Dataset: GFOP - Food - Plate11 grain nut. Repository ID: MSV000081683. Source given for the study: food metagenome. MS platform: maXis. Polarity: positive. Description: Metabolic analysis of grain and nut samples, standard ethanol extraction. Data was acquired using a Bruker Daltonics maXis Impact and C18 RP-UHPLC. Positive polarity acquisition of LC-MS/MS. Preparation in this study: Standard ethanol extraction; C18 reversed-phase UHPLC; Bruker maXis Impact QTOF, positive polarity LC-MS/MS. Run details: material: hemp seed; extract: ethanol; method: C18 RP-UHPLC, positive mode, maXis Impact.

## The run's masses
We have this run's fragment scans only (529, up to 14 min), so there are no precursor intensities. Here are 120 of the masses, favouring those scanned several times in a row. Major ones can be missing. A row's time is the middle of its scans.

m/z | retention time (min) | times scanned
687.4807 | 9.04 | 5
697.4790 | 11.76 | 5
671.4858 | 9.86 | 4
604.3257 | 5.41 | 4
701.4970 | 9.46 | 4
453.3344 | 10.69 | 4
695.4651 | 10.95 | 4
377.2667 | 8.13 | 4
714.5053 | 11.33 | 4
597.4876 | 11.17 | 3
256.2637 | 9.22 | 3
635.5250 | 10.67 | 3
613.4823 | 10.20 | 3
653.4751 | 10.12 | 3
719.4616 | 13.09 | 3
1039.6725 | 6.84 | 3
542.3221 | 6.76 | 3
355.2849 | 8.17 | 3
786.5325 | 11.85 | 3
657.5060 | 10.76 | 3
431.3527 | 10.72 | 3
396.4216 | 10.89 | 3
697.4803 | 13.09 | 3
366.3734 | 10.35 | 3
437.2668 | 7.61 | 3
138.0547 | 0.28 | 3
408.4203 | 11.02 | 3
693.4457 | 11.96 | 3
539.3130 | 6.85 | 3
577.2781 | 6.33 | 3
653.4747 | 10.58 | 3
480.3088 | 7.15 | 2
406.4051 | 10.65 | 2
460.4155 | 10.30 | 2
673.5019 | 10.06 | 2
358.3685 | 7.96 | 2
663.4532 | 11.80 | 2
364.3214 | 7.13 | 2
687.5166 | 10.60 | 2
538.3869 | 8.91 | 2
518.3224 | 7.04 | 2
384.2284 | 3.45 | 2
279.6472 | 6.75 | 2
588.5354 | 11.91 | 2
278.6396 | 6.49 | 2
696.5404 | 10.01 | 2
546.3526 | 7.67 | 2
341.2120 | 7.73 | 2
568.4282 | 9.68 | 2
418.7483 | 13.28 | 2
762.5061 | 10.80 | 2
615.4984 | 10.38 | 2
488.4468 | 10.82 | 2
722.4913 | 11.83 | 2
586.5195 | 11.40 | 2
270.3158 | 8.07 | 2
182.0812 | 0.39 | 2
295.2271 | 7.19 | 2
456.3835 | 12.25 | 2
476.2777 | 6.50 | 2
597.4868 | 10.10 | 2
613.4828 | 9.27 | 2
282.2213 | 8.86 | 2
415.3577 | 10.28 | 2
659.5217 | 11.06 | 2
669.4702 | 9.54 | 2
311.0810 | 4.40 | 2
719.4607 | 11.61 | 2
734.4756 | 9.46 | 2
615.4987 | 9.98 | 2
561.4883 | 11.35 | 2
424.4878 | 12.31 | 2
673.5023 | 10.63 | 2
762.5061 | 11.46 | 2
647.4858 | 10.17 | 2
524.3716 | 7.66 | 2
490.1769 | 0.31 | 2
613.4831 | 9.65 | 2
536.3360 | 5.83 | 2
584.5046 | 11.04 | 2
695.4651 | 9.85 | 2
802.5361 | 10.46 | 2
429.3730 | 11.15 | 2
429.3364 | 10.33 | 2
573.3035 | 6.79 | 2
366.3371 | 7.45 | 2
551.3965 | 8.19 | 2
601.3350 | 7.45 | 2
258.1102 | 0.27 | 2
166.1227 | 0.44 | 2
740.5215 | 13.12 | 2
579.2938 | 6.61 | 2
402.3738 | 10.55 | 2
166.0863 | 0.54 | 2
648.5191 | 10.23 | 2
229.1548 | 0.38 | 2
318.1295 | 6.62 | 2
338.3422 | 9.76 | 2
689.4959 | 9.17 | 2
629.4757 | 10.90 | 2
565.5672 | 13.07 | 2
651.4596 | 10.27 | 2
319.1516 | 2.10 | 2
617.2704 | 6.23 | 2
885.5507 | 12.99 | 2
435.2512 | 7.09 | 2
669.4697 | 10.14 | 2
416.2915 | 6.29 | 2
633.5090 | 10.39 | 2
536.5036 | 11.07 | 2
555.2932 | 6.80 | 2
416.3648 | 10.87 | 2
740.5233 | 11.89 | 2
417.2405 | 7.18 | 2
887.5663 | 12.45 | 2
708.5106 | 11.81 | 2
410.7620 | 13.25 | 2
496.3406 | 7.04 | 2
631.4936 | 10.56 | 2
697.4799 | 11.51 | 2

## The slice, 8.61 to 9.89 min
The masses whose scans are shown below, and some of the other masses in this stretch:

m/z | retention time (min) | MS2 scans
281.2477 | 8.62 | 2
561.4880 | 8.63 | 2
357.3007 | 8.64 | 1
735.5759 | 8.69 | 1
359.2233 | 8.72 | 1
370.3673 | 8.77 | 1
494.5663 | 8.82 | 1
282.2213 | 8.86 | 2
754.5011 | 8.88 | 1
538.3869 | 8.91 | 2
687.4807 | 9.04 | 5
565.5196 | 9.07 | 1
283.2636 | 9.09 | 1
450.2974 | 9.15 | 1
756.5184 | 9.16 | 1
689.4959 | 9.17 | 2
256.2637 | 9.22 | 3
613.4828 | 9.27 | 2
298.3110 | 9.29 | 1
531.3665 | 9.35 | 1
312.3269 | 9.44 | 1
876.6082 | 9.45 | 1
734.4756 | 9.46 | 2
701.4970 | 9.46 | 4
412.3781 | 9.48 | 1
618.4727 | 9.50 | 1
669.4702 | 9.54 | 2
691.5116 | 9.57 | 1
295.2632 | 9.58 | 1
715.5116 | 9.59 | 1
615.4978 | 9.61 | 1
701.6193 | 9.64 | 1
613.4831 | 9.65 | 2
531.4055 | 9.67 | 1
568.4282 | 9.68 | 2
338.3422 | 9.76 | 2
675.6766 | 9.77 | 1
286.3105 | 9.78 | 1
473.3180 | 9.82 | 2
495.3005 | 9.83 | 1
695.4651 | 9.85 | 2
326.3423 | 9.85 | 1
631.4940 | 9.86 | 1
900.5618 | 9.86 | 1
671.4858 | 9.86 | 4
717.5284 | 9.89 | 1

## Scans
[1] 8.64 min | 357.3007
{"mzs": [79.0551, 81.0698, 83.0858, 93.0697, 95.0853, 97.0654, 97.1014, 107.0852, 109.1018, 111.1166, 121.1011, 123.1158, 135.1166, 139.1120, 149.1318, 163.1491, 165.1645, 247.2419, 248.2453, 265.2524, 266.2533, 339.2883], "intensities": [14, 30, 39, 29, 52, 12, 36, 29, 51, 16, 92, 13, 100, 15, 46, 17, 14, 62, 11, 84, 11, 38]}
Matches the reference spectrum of MG 18:1: C21H40O4, ion [M+H]+.
Annotated peaks:
  339.2883 = C21H39O3+ (loss of H2O)
  265.2524 = C18H33O+ (loss of C3H8O3)
  247.2419 = C18H31+
  165.1645 = C12H21+ (loss of C9H20O4)
  149.1318 = C11H17+
  139.1120 = C9H15O+
  135.1166 = C10H15+
  123.1158 = C9H15+
  121.1011 = C9H13+
  111.1166 = C8H15+
  109.1018 = C8H13+
  107.0852 = C8H11+
  97.1014 = C7H13+
  97.0654 = C6H9O+
  95.0853 = C7H11+
  93.0697 = C7H9+
  83.0858 = C6H11+
  81.0698 = C6H9+
  79.0551 = C6H7+

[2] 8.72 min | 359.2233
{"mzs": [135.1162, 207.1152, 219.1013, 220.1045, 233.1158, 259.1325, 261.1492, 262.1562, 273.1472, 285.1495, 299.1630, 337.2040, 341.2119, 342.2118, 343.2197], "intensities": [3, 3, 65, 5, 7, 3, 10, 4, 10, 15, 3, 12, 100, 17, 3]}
[M+H]+ of C22H30O4. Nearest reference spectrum Cannabidiolic acid, c1(CCCCC)cc(O)c(C2C=C(C)CCC2C(=C)C)c(O)c1C(=O)O; the fit is partial, so an isomer is as likely. Compound class: Benzenoids / Benzene and substituted derivatives.
Annotated peaks:
  341.2119 = C22H29O3+ (loss of H2O)
  299.1630 = C19H23O3+ (loss of C3H8O)
  261.1492 = C16H21O3+ (loss of C6H10O)
  219.1013 = C13H15O3+ (loss of C9H16O)
  135.1162 = C10H15+

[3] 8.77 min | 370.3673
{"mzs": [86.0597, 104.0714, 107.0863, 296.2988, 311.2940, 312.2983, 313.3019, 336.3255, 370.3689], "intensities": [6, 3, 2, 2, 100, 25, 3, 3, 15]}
Likely Choline stearate, CCCCCCCCCCCCCCCCCC(=O)OCC[N+](C)(C)C or a close isomer (C23H48NO2, [M]+). Estimated probability 0.79. Class: Organonitrogen compounds.
Annotated peaks:
  370.3689 = C23H48NO2+ precursor
  311.2940 = C20H39O2+ (loss of C3H9N)
  86.0597 = C4H8NO+

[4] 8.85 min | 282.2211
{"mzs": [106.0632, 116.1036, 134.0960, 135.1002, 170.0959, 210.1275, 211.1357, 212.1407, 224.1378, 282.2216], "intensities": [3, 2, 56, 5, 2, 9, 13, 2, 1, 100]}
Tentatively N-phenyl-4-(2,4,4-trimethylpentan-2-yl)aniline, CC(C)(C)CC(C)(C)c1ccc(Nc2ccccc2)cc1 (C20H27N, [M+H]+). Estimated probability 0.58.
Annotated peaks:
  282.2216 = C20H28N+ precursor
  211.1357 = C15H17N+•
  210.1275 = C15H16N+ (loss of C5H12)
  134.0960 = C9H12N+ (loss of C11H16)
Possible structures for C20H27N [M+H]+ (probability):
  58% N-phenyl-4-(2,4,4-trimethylpentan-2-yl)aniline, CC(C)(C)CC(C)(C)c1ccc(Nc2ccccc2)cc1
  10% DBDPA, CC(C)(C)c1ccc(Nc2ccc(C(C)(C)C)cc2)cc1
  6% 4-(2-methylheptan-2-yl)-N-phenylaniline, CCCCCC(C)(C)c1ccc(Nc2ccccc2)cc1
  26% other

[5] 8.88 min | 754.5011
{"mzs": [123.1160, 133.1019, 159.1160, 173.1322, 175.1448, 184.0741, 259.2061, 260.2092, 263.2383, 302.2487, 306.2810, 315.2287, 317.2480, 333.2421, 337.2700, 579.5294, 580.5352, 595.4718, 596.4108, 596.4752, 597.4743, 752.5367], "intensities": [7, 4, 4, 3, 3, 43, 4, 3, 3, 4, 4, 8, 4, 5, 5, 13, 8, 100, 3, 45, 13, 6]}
Ion formula C41H73NO9P+; adduct and structure open. Estimated probability 0.92. Class: Glycerophospholipids.
Annotated peaks:
  595.4718 = C39H63O4+
  333.2421 = C21H33O3+
  317.2480 = C21H33O2+
  259.2061 = C18H27O+
  184.0741 = C5H15NO4P+
  133.1019 = C10H13+
  123.1160 = C9H15+

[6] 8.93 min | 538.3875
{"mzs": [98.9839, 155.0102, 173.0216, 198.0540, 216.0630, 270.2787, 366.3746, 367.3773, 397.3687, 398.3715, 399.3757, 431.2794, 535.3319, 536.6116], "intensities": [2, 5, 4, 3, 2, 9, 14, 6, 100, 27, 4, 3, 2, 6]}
Fragments are those of a lysophosphatidylethanolamine. Mass fits LPE 22:0, C27H56NO7P, as [M+H]+. The spectrum gives chain length, not branching or attachment site.
Annotated peaks:
  397.3687 = C25H49O3+ (loss of C2H8NO4P)
  270.2787 = C17H36NO+
  155.0102 = C3H8O5P+

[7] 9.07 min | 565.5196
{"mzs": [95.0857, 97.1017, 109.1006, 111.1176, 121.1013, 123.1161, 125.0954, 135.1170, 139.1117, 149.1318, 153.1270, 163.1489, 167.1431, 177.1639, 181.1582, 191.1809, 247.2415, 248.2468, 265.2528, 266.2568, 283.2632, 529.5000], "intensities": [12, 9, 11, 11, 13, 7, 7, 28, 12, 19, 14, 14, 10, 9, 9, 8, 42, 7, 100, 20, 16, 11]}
Ion formula C36H69O4+; adduct and structure open. Estimated probability 1.00. Class: Fatty Acyls.
Annotated peaks:
  283.2632 = C18H35O2+
  265.2528 = C18H33O+
  247.2415 = C18H31+
  181.1582 = C12H21O+
  177.1639 = C13H21+
  167.1431 = C11H19O+
  163.1489 = C12H19+
  153.1270 = C10H17O+
  149.1318 = C11H17+
  139.1117 = C9H15O+
  135.1170 = C10H15+
  125.0954 = C8H13O+
  123.1161 = C9H15+
  121.1013 = C9H13+
  111.1176 = C8H15+
  109.1006 = C8H13+
  97.1017 = C7H13+
  95.0857 = C7H11+

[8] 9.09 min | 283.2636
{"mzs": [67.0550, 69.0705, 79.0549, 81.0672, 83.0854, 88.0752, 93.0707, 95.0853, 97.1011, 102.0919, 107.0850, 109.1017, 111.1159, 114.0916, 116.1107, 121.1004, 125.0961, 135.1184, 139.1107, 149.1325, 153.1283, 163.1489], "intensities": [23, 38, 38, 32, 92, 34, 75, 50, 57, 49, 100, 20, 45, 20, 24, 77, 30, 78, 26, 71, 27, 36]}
Likely formula C18H34O2 ([M+H]+, ion C18H35O2+). Estimated probability 0.82.
Annotated peaks:
  153.1283 = C10H17O+ (loss of C8H18O)
  149.1325 = C11H17+
  139.1107 = C9H15O+ (loss of C9H20O)
  125.0961 = C8H13O+ (loss of C10H22O)
  121.1004 = C9H13+
  111.1159 = C8H15+ (loss of C10H20O2)
  109.1017 = C8H13+ (loss of C10H22O2)
  107.0850 = C8H11+
  97.1011 = C7H13+ (loss of C11H22O2)
  95.0853 = C7H11+ (loss of C11H24O2)
  93.0707 = C7H9+
  83.0854 = C6H11+
  79.0549 = C6H7+
  69.0705 = C5H9+
  67.0550 = C5H7+

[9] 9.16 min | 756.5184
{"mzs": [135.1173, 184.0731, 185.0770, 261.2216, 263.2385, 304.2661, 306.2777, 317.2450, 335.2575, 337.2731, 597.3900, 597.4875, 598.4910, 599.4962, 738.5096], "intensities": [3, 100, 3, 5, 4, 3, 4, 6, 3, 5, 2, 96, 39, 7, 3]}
A weak lead: PE 36:4;O, C41H74NO9P, [M+H]+. Estimated probability 0.61.
Annotated peaks:
  597.4875 = C39H65O4+
  337.2731 = C21H37O3+
  261.2216 = C18H29O+
  184.0731 = C5H15NO4P+

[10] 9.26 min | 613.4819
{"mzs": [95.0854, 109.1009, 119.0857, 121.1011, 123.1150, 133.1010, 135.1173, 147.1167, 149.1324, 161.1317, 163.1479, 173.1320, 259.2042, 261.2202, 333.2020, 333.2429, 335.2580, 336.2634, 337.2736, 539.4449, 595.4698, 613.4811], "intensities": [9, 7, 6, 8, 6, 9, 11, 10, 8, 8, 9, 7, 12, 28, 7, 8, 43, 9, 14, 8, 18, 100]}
Likely formula C39H64O5 ([M+H]+, ion C39H65O5+). Estimated probability 0.95. Class: Glycerolipids.
Annotated peaks:
  613.4811 = C39H65O5+ precursor
  595.4698 = C39H63O4+ (loss of H2O)
  539.4449 = C36H59O3+ (loss of C3H6O2)
  337.2736 = C21H37O3+
  335.2580 = C21H35O3+
  333.2429 = C21H33O3+
  261.2202 = C18H29O+
  173.1320 = C13H17+
  163.1479 = C12H19+
  161.1317 = C12H17+
  149.1324 = C11H17+
  147.1167 = C11H15+
  135.1173 = C10H15+
  133.1010 = C10H13+
  121.1011 = C9H13+
  119.0857 = C9H11+
  109.1009 = C8H13+
  95.0854 = C7H11+

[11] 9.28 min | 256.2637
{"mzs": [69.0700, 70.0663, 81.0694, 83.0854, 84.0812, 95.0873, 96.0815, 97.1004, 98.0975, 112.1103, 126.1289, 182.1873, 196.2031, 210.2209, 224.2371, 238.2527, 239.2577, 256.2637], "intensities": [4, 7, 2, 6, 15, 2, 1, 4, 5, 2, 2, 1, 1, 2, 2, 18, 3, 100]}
Likely formula C16H33NO ([M+H]+, ion C16H34NO+). Estimated probability 0.98.
Annotated peaks:
  256.2637 = C16H34NO+ precursor
  238.2527 = C16H32N+ (loss of H2O)
  224.2371 = C15H30N+ (loss of CH4O)
  210.2209 = C14H28N+ (loss of C2H6O)
  97.1004 = C7H13+ (loss of C9H21NO)
  96.0815 = C6H10N+
  84.0812 = C5H10N+ (loss of C11H24O)
  83.0854 = C6H11+ (loss of C10H23NO)
  81.0694 = C6H9+
  69.0700 = C5H9+ (loss of C11H25NO)

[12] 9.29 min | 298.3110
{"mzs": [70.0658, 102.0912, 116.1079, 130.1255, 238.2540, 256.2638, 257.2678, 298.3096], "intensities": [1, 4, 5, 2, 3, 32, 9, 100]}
Likely formula C19H39NO ([M+H]+, ion C19H40NO+). Estimated probability 0.91. Class: Fatty Acyls.
Annotated peaks:
  298.3096 = C19H40NO+ precursor
  256.2638 = C16H34NO+ (loss of C3H6)
  116.1079 = C6H14NO+ (loss of C13H26)
  102.0912 = C5H12NO+ (loss of C14H28)
  70.0658 = C4H8N+

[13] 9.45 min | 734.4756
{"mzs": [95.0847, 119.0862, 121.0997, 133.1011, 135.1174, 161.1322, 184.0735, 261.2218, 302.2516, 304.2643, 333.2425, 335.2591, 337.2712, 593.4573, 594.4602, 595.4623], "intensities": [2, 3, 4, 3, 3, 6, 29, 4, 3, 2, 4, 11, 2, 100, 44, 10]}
Ion formula C41H69NO8P+; adduct and structure open. Estimated probability 1.00.
Annotated peaks:
  593.4573 = C39H61O4+ (loss of C2H8NO4P)
  335.2591 = C21H35O3+
  184.0735 = C5H15NO4P+
  161.1322 = C12H17+

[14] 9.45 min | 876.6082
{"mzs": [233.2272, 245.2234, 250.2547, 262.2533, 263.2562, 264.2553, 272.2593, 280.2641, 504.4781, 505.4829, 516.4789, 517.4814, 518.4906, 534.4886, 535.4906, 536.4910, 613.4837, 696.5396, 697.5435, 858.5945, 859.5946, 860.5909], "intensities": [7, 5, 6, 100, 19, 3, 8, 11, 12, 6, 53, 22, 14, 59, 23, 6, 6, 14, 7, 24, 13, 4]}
A weak lead: Hex2Cer 34:2;O3, C46H85NO14, [M+H]+. Estimated probability 0.68.
Annotated peaks:
  858.5945 = C46H84NO13+ (loss of H2O)
  696.5396 = C40H74NO8+ (loss of C6H12O6)
  534.4886 = C34H64NO3+
  516.4789 = C34H62NO2+
  504.4781 = C33H62NO2+
  280.2641 = C18H34NO+
  262.2533 = C18H32N+

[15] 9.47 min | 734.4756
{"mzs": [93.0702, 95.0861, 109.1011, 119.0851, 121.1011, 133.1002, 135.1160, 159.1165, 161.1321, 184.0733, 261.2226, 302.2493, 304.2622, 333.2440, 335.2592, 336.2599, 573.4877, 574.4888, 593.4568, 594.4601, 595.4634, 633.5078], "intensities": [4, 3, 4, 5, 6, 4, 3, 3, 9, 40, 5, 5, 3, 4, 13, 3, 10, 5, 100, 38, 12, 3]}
Ion formula C41H69NO8P+; adduct and structure open. Estimated probability 1.00. Class: Glycerophospholipids.
Annotated peaks:
  593.4568 = C39H61O4+ (loss of C2H8NO4P)
  573.4877 = C37H65O4+ (loss of C4H4NO4P)
  184.0733 = C5H15NO4P+
  161.1321 = C12H17+
  133.1002 = C10H13+
  121.1011 = C9H13+
  119.0851 = C9H11+
  93.0702 = C7H9+

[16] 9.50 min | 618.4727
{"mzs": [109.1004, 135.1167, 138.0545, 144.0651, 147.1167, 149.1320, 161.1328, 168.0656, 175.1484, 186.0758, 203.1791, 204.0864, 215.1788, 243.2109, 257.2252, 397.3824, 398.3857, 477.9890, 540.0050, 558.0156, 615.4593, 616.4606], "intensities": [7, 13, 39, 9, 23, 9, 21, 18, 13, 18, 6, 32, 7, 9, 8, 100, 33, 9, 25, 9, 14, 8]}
[M+H]+ of C37H63NO6, probably CCC(CCC(C)C1CCC2C3CC=C4CC(OC5OC(CO)C(O)C(O)C5NC(C)=O)CCC4(C)C3CCC12C)C(C)C. Estimated probability 0.70. Class: Steroids and steroid derivatives.
Annotated peaks:
  397.3824 = C29H49+
  257.2252 = C19H29+
  243.2109 = C18H27+
  215.1788 = C16H23+
  204.0864 = C8H14NO5+ HexNAc oxonium
  203.1791 = C15H23+
  186.0758 = C8H12NO4+
  175.1484 = C13H19+
  168.0656 = C8H10NO3+
  161.1328 = C12H17+
  149.1320 = C11H17+
  147.1167 = C11H15+
  144.0651 = C6H10NO3+
  138.0545 = C7H8NO2+
  135.1167 = C10H15+
  109.1004 = C8H13+
Possible structures for C37H63NO6 [M+H]+ (probability):
  70% CCC(CCC(C)C1CCC2C3CC=C4CC(OC5OC(CO)C(O)C(O)C5NC(C)=O)CCC4(C)C3CCC12C)C(C)C
  30% other

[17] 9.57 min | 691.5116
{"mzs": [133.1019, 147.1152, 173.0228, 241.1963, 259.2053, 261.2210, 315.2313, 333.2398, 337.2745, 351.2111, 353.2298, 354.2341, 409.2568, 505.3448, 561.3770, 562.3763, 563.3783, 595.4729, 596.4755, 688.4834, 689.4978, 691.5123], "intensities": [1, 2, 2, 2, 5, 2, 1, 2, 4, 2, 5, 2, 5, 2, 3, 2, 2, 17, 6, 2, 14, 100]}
Ion formula probably C39H72NaO8+.
Annotated peaks:
  691.5123 = C39H72NaO8+ precursor
  595.4729 = C39H63O4+
  561.3770 = C31H54NaO7+ (loss of C8H18O)
  353.2298 = C18H34NaO5+
  337.2745 = C21H37O3+
  333.2398 = C19H34NaO3+
  315.2313 = C21H31O2+
  261.2210 = C18H29O+
  259.2053 = C18H27O+
  133.1019 = C10H13+

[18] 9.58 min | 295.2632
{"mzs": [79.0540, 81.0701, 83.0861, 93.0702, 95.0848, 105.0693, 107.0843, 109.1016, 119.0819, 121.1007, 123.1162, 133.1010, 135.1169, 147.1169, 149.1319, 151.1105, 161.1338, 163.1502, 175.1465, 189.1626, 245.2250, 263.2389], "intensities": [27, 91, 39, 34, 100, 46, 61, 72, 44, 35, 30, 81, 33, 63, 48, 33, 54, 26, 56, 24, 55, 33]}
Likely formula C19H34O2 ([M+H]+, ion C19H35O2+). Estimated probability 0.72.
Annotated peaks:
  149.1319 = C11H17+ (loss of C8H18O2)
  147.1169 = C11H15+
  135.1169 = C10H15+ (loss of C9H20O2)
  133.1010 = C10H13+
  123.1162 = C9H15+ (loss of C10H20O2)
  121.1007 = C9H13+ (loss of C10H22O2)
  109.1016 = C8H13+ (loss of C11H22O2)
  105.0693 = C8H9+
  95.0848 = C7H11+
  93.0702 = C7H9+
  83.0861 = C6H11+
  81.0701 = C6H9+
  79.0540 = C6H7+

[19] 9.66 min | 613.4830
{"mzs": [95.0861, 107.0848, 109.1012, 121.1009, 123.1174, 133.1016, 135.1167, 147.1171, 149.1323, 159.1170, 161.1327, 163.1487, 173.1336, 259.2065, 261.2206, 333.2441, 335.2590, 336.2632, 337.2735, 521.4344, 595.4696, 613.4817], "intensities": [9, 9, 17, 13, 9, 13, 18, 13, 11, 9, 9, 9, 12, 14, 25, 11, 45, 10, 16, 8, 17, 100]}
Likely formula C39H64O5 ([M+H]+, ion C39H65O5+). Estimated probability 0.95. Class: Glycerolipids.
Annotated peaks:
  613.4817 = C39H65O5+ precursor
  595.4696 = C39H63O4+ (loss of H2O)
  521.4344 = C36H57O2+ (loss of C3H8O3)
  337.2735 = C21H37O3+
  335.2590 = C21H35O3+
  261.2206 = C18H29O+
  163.1487 = C12H19+
  161.1327 = C12H17+
  159.1170 = C12H15+
  149.1323 = C11H17+
  147.1171 = C11H15+
  135.1167 = C10H15+
  133.1016 = C10H13+
  123.1174 = C9H15+
  121.1009 = C9H13+
  109.1012 = C8H13+
  107.0848 = C8H11+
  95.0861 = C7H11+

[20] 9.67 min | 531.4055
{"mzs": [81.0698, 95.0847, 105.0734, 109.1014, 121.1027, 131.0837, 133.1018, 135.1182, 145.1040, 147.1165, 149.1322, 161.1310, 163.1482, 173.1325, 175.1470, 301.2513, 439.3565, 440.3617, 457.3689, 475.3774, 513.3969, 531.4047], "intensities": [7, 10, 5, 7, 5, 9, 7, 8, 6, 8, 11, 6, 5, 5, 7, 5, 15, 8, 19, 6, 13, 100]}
Ion formula C33H55O5+; adduct and structure open. Estimated probability 0.95.
Annotated peaks:
  531.4047 = C33H55O5+ precursor
  475.3774 = C30H51O4+ (loss of C3H4O)
  457.3689 = C30H49O3+ (loss of C3H6O2)
  439.3565 = C30H47O2+ (loss of C3H8O3)
  301.2513 = C21H33O+
  175.1470 = C13H19+
  173.1325 = C13H17+
  163.1482 = C12H19+
  149.1322 = C11H17+
  147.1165 = C11H15+
  133.1018 = C10H13+
  109.1014 = C8H13+
  95.0847 = C7H11+
  81.0698 = C6H9+

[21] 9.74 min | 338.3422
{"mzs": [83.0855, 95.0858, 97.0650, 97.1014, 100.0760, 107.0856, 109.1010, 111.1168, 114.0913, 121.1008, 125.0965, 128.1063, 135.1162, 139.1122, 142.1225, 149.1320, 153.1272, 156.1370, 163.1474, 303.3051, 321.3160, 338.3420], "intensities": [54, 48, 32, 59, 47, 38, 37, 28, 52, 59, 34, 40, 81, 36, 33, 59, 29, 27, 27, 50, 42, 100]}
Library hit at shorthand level: FA 22:1 amide | C22H43NO | [M+H]+.
Annotated peaks:
  338.3420 = C22H44NO+ precursor
  321.3160 = C22H41O+ (loss of NH3)
  303.3051 = C22H39+ (loss of H2O + NH3)
  163.1474 = C12H19+
  153.1272 = C10H17O+ (loss of C12H27N)
  149.1320 = C11H17+
  142.1225 = C8H16NO+ (loss of C14H28)
  139.1122 = C9H15O+ (loss of C13H29N)
  135.1162 = C10H15+
  128.1063 = C7H14NO+
  125.0965 = C8H13O+
  121.1008 = C9H13+
  114.0913 = C6H12NO+
  111.1168 = C8H15+
  109.1010 = C8H13+
  107.0856 = C8H11+
  100.0760 = C5H10NO+
  97.1014 = C7H13+
  97.0650 = C6H9O+
  95.0858 = C7H11+
  83.0855 = C6H11+

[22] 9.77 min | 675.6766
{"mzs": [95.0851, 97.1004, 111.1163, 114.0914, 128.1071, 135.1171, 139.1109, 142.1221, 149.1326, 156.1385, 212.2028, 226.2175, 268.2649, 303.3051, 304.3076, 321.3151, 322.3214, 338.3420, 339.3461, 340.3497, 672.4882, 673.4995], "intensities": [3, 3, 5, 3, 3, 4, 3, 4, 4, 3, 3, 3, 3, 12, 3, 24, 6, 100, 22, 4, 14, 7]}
Elutes with scan 21, and together they fit one molecule, C22H43NO, as [M+H]+ there and [2M+H]+ here. So this ion is probably C44H87N2O2+.
Annotated peaks:
  338.3420 = C22H44NO+
  321.3151 = C22H41O+
  303.3051 = C22H39+
  111.1163 = C8H15+

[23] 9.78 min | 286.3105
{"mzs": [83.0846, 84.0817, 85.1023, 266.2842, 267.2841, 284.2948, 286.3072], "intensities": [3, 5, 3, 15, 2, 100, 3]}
Ion formula probably C18H40NO+.

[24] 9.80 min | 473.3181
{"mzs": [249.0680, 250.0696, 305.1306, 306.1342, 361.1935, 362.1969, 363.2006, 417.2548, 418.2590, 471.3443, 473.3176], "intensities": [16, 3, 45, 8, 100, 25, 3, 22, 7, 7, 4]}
Likely formula C29H45O3P ([M+H]+, ion C29H46O3P+). Estimated probability 0.94. Class: Benzene and substituted derivatives.
Annotated peaks:
  473.3176 = C29H46O3P+ precursor
  417.2548 = C25H38O3P+ (loss of C4H8)
  361.1935 = C21H30O3P+ (loss of C8H16)
  305.1306 = C17H22O3P+ (loss of C12H24)
  249.0680 = C13H14O3P+
Possible structures for C29H45O3P [M+H]+ (probability):
  25% CC(C)(C)c1ccc(OP(C)(=O)Oc2ccc(C(C)(C)C)cc2C(C)(C)C)c(C(C)(C)C)c1
  14% bis(2,4-ditert-butylphenyl) methyl phosphite, COP(Oc1ccc(C(C)(C)C)cc1C(C)(C)C)Oc1ccc(C(C)(C)C)cc1C(C)(C)C
  11% Cc1cc(C(C)(C)C)c(OP(O)Oc2ccc(C(C)(C)C)cc2C(C)(C)C)c(C(C)(C)C)c1
  50% other

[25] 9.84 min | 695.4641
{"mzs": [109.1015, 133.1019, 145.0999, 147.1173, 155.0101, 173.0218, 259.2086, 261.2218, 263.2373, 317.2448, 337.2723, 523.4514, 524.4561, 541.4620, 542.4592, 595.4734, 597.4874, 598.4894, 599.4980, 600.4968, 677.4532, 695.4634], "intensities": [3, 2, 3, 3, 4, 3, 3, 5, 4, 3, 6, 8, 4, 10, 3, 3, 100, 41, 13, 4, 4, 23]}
Likely formula C39H67O8P ([M+H]+, ion C39H68O8P+). Estimated probability 0.95. Class: Glycerophospholipids.
Annotated peaks:
  695.4634 = C39H68O8P+ precursor
  597.4874 = C39H65O4+ (loss of H3PO4)
  541.4620 = C36H61O3+ (loss of C3H7O5P)
  523.4514 = C36H59O2+ (loss of C3H9O6P)
  337.2723 = C21H37O3+
  263.2373 = C18H31O+
  261.2218 = C18H29O+
  155.0101 = C3H8O5P+

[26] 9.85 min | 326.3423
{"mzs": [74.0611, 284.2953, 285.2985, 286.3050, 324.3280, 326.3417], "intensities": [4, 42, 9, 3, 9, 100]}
Likely formula C21H43NO ([M+H]+, ion C21H44NO+). Estimated probability 0.73.
Annotated peaks:
  326.3417 = C21H44NO+ precursor
  284.2953 = C18H38NO+ (loss of C3H6)

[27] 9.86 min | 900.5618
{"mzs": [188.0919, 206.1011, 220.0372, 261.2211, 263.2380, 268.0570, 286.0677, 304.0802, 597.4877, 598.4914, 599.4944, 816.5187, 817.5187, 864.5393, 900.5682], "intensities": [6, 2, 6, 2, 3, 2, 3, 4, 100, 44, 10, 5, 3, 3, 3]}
Ion formula C47H83NO13P+; adduct and structure open. Estimated probability 0.98. Class: Glycerophospholipids.
Annotated peaks:
  900.5682 = C47H83NO13P+ precursor
  816.5187 = C46H75NO9P+
  597.4877 = C39H65O4+
  220.0372 = C7H11NO5P+
  188.0919 = C8H14NO4+

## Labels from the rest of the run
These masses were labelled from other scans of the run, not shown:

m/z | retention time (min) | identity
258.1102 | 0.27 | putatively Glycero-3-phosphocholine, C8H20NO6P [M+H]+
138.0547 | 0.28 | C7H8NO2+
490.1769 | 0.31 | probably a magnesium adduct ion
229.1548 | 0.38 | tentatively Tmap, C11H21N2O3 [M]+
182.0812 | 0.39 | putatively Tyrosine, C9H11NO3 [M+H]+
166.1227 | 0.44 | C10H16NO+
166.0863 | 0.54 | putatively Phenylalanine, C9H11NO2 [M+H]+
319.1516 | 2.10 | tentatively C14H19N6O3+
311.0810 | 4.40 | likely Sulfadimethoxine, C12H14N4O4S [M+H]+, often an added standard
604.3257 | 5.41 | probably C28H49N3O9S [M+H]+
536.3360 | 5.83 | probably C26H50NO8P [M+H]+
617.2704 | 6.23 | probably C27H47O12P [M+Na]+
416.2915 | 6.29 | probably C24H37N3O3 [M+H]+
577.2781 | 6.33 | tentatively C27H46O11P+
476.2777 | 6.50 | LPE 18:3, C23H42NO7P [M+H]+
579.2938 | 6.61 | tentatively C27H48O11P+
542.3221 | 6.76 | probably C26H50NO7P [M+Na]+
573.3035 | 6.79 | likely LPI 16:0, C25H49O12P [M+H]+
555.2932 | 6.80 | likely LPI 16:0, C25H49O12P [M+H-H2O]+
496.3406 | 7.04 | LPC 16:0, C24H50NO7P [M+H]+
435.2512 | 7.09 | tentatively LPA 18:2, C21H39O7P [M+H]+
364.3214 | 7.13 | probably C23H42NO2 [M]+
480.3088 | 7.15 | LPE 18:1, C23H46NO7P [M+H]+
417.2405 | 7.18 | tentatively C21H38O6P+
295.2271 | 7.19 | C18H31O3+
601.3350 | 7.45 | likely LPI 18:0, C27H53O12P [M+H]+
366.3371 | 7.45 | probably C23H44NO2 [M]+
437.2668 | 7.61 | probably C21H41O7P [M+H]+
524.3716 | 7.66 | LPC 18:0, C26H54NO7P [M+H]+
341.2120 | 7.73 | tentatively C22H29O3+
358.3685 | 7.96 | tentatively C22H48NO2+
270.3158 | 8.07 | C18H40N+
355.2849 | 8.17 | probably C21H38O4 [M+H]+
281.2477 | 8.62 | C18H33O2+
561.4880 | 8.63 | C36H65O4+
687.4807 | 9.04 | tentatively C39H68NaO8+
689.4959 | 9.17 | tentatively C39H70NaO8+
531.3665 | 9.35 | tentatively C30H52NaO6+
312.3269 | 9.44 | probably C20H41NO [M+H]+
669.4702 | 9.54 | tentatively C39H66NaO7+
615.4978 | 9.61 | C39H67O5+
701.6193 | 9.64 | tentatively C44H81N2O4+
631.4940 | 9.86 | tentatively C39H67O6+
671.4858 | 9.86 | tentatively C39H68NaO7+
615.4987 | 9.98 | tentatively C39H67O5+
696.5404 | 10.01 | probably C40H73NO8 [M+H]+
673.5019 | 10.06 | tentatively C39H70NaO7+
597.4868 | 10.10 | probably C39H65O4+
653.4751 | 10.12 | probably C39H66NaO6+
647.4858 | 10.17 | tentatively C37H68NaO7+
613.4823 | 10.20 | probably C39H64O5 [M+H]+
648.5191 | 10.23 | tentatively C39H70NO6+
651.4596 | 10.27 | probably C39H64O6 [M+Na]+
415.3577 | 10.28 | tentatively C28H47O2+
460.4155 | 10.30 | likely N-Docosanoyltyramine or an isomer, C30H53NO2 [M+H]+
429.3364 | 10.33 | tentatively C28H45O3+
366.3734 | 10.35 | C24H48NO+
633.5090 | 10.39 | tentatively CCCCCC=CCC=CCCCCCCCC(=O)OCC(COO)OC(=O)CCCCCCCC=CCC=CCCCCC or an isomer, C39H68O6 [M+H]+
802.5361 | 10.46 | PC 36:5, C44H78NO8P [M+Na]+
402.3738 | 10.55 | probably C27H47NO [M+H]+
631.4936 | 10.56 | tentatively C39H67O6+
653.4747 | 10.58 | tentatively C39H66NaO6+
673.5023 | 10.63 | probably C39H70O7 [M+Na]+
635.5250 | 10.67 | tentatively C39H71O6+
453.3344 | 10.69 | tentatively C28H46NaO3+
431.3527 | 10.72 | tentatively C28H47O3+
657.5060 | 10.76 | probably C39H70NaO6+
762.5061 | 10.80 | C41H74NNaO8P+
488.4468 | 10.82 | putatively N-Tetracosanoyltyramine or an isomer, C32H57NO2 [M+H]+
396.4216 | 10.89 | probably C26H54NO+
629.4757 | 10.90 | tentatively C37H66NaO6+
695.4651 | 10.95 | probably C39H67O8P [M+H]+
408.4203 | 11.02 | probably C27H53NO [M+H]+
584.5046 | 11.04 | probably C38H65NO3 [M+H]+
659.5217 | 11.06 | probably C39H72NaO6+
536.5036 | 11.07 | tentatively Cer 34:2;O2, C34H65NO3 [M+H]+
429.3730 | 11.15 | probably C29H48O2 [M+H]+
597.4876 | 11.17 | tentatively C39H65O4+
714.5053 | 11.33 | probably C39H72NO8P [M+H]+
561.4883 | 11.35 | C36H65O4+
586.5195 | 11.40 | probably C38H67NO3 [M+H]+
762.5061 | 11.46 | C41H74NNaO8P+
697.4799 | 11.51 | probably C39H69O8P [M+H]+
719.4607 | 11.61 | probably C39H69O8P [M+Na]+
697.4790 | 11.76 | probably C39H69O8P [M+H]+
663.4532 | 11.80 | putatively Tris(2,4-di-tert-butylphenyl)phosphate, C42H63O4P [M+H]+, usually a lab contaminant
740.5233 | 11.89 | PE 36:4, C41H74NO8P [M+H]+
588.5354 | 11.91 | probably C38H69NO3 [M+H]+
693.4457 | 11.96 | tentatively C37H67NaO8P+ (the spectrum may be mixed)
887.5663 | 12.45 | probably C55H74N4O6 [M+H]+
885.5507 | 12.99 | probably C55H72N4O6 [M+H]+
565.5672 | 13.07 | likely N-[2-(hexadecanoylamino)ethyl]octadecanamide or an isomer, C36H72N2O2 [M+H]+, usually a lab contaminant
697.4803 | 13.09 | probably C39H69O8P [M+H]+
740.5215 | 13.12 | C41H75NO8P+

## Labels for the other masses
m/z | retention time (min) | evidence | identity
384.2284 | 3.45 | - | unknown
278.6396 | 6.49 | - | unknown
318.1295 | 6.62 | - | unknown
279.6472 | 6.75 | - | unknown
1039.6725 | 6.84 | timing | probably [2M+H]+ of the molecule that gives 542.3221 (C26H50NO7P)
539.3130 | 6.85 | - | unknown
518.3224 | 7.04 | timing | probably [M+Na]+ of the molecule that gives 496.3406 (LPC 16:0)
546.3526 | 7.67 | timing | probably [M+Na]+ of the molecule that gives 524.3716 (LPC 18:0)
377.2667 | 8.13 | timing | probably [M+Na]+ of the molecule that gives 355.2849 (C21H38O4)
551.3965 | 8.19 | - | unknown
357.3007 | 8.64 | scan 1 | putatively MG 18:1, C21H40O4 [M+H]+
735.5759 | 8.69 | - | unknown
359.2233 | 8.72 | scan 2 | tentatively Cannabidiolic acid or an isomer, C22H30O4 [M+H]+
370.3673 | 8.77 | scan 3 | likely Choline stearate or an isomer, C23H48NO2 [M]+
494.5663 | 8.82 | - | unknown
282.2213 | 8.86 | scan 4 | tentatively N-phenyl-4-(2,4,4-trimethylpentan-2-yl)aniline, C20H27N [M+H]+, usually a lab contaminant
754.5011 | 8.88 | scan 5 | C41H73NO9P+
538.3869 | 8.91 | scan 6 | LPE 22:0, C27H56NO7P [M+H]+
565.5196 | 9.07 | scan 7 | C36H69O4+
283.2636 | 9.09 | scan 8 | probably C18H34O2 [M+H]+
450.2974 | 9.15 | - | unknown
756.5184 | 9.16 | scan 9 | tentatively PE 36:4;O, C41H74NO9P [M+H]+
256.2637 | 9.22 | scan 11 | probably C16H33NO [M+H]+
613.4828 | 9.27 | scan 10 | probably C39H64O5 [M+H]+
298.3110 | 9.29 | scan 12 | probably C19H39NO [M+H]+
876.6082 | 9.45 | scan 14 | tentatively Hex2Cer 34:2;O3, C46H85NO14 [M+H]+
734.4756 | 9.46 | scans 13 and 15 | C41H69NO8P+
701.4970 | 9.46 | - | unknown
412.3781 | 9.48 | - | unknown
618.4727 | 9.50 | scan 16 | likely CCC(CCC(C)C1CCC2C3CC=C4CC(OC5OC(CO)C(O)C(O)C5NC(C)=O)CCC4(C)C3CCC12C)C(C)C, C37H63NO6 [M+H]+
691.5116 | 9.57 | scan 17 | tentatively C39H72NaO8+
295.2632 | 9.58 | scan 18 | probably C19H34O2 [M+H]+
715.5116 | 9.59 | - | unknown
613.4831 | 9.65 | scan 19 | probably C39H64O5 [M+H]+
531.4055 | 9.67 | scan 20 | C33H55O5+
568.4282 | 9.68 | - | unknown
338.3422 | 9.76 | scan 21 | putatively FA 22:1 amide, C22H43NO [M+H]+, usually a lab contaminant
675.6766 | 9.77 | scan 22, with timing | probably [2M+H]+ of the molecule that gives 338.3422 (putatively FA 22:1 amide), usually a lab contaminant
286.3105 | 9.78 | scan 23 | tentatively C18H40NO+
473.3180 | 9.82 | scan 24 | probably C29H45O3P [M+H]+
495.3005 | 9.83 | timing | probably [M+Na]+ of the molecule that gives 473.3180 (C29H45O3P)
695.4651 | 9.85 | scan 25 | probably C39H67O8P [M+H]+
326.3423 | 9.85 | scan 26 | probably C21H43NO [M+H]+
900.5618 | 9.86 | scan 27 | C47H83NO13P+
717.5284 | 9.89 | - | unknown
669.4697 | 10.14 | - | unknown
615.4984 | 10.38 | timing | probably [M+H-H2O]+ of the molecule that gives 633.5090 (C39H68O6)
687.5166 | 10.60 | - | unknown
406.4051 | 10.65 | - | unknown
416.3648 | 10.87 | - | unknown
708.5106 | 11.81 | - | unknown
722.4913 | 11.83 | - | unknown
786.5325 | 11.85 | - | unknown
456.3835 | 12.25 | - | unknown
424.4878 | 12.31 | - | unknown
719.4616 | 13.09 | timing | probably [M+Na]+ of the molecule that gives 697.4803 (C39H69O8P)
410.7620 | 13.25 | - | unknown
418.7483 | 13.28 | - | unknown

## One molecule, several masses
- At 6.76 min, 2 masses probably come from one molecule, C26H50NO7P: 542.3221 [M+Na]+ and 1039.6725 [2M+H]+.
- At 7.04 min, 2 masses probably come from one molecule, LPC 16:0 (C24H50NO7P): 496.3406 [M+H]+ and 518.3224 [M+Na]+.
- At 7.66 min, 2 masses probably come from one molecule, LPC 18:0 (C26H54NO7P): 524.3716 [M+H]+ and 546.3526 [M+Na]+.
- At 8.17 min, 2 masses probably come from one molecule, C21H38O4: 355.2849 [M+H]+ and 377.2667 [M+Na]+.
- At 9.76 min, 2 masses probably come from one molecule, putatively FA 22:1 amide (C22H43NO), usually a lab contaminant: 338.3422 [M+H]+ and 675.6766 [2M+H]+.
- At 9.82 min, 2 masses probably come from one molecule, C29H45O3P: 473.3180 [M+H]+ and 495.3005 [M+Na]+.
- At 10.39 min, 2 masses probably come from one molecule, tentatively CCCCCC=CCC=CCCCCCCCC(=O)OCC(COO)OC(=O)CCCCCCCC=CCC=CCCCCC or an isomer (C39H68O6): 633.5090 [M+H]+ and 615.4984 [M+H-H2O]+.
- At 13.09 min, 2 masses probably come from one molecule, C39H69O8P: 697.4803 [M+H]+ and 719.4616 [M+Na]+.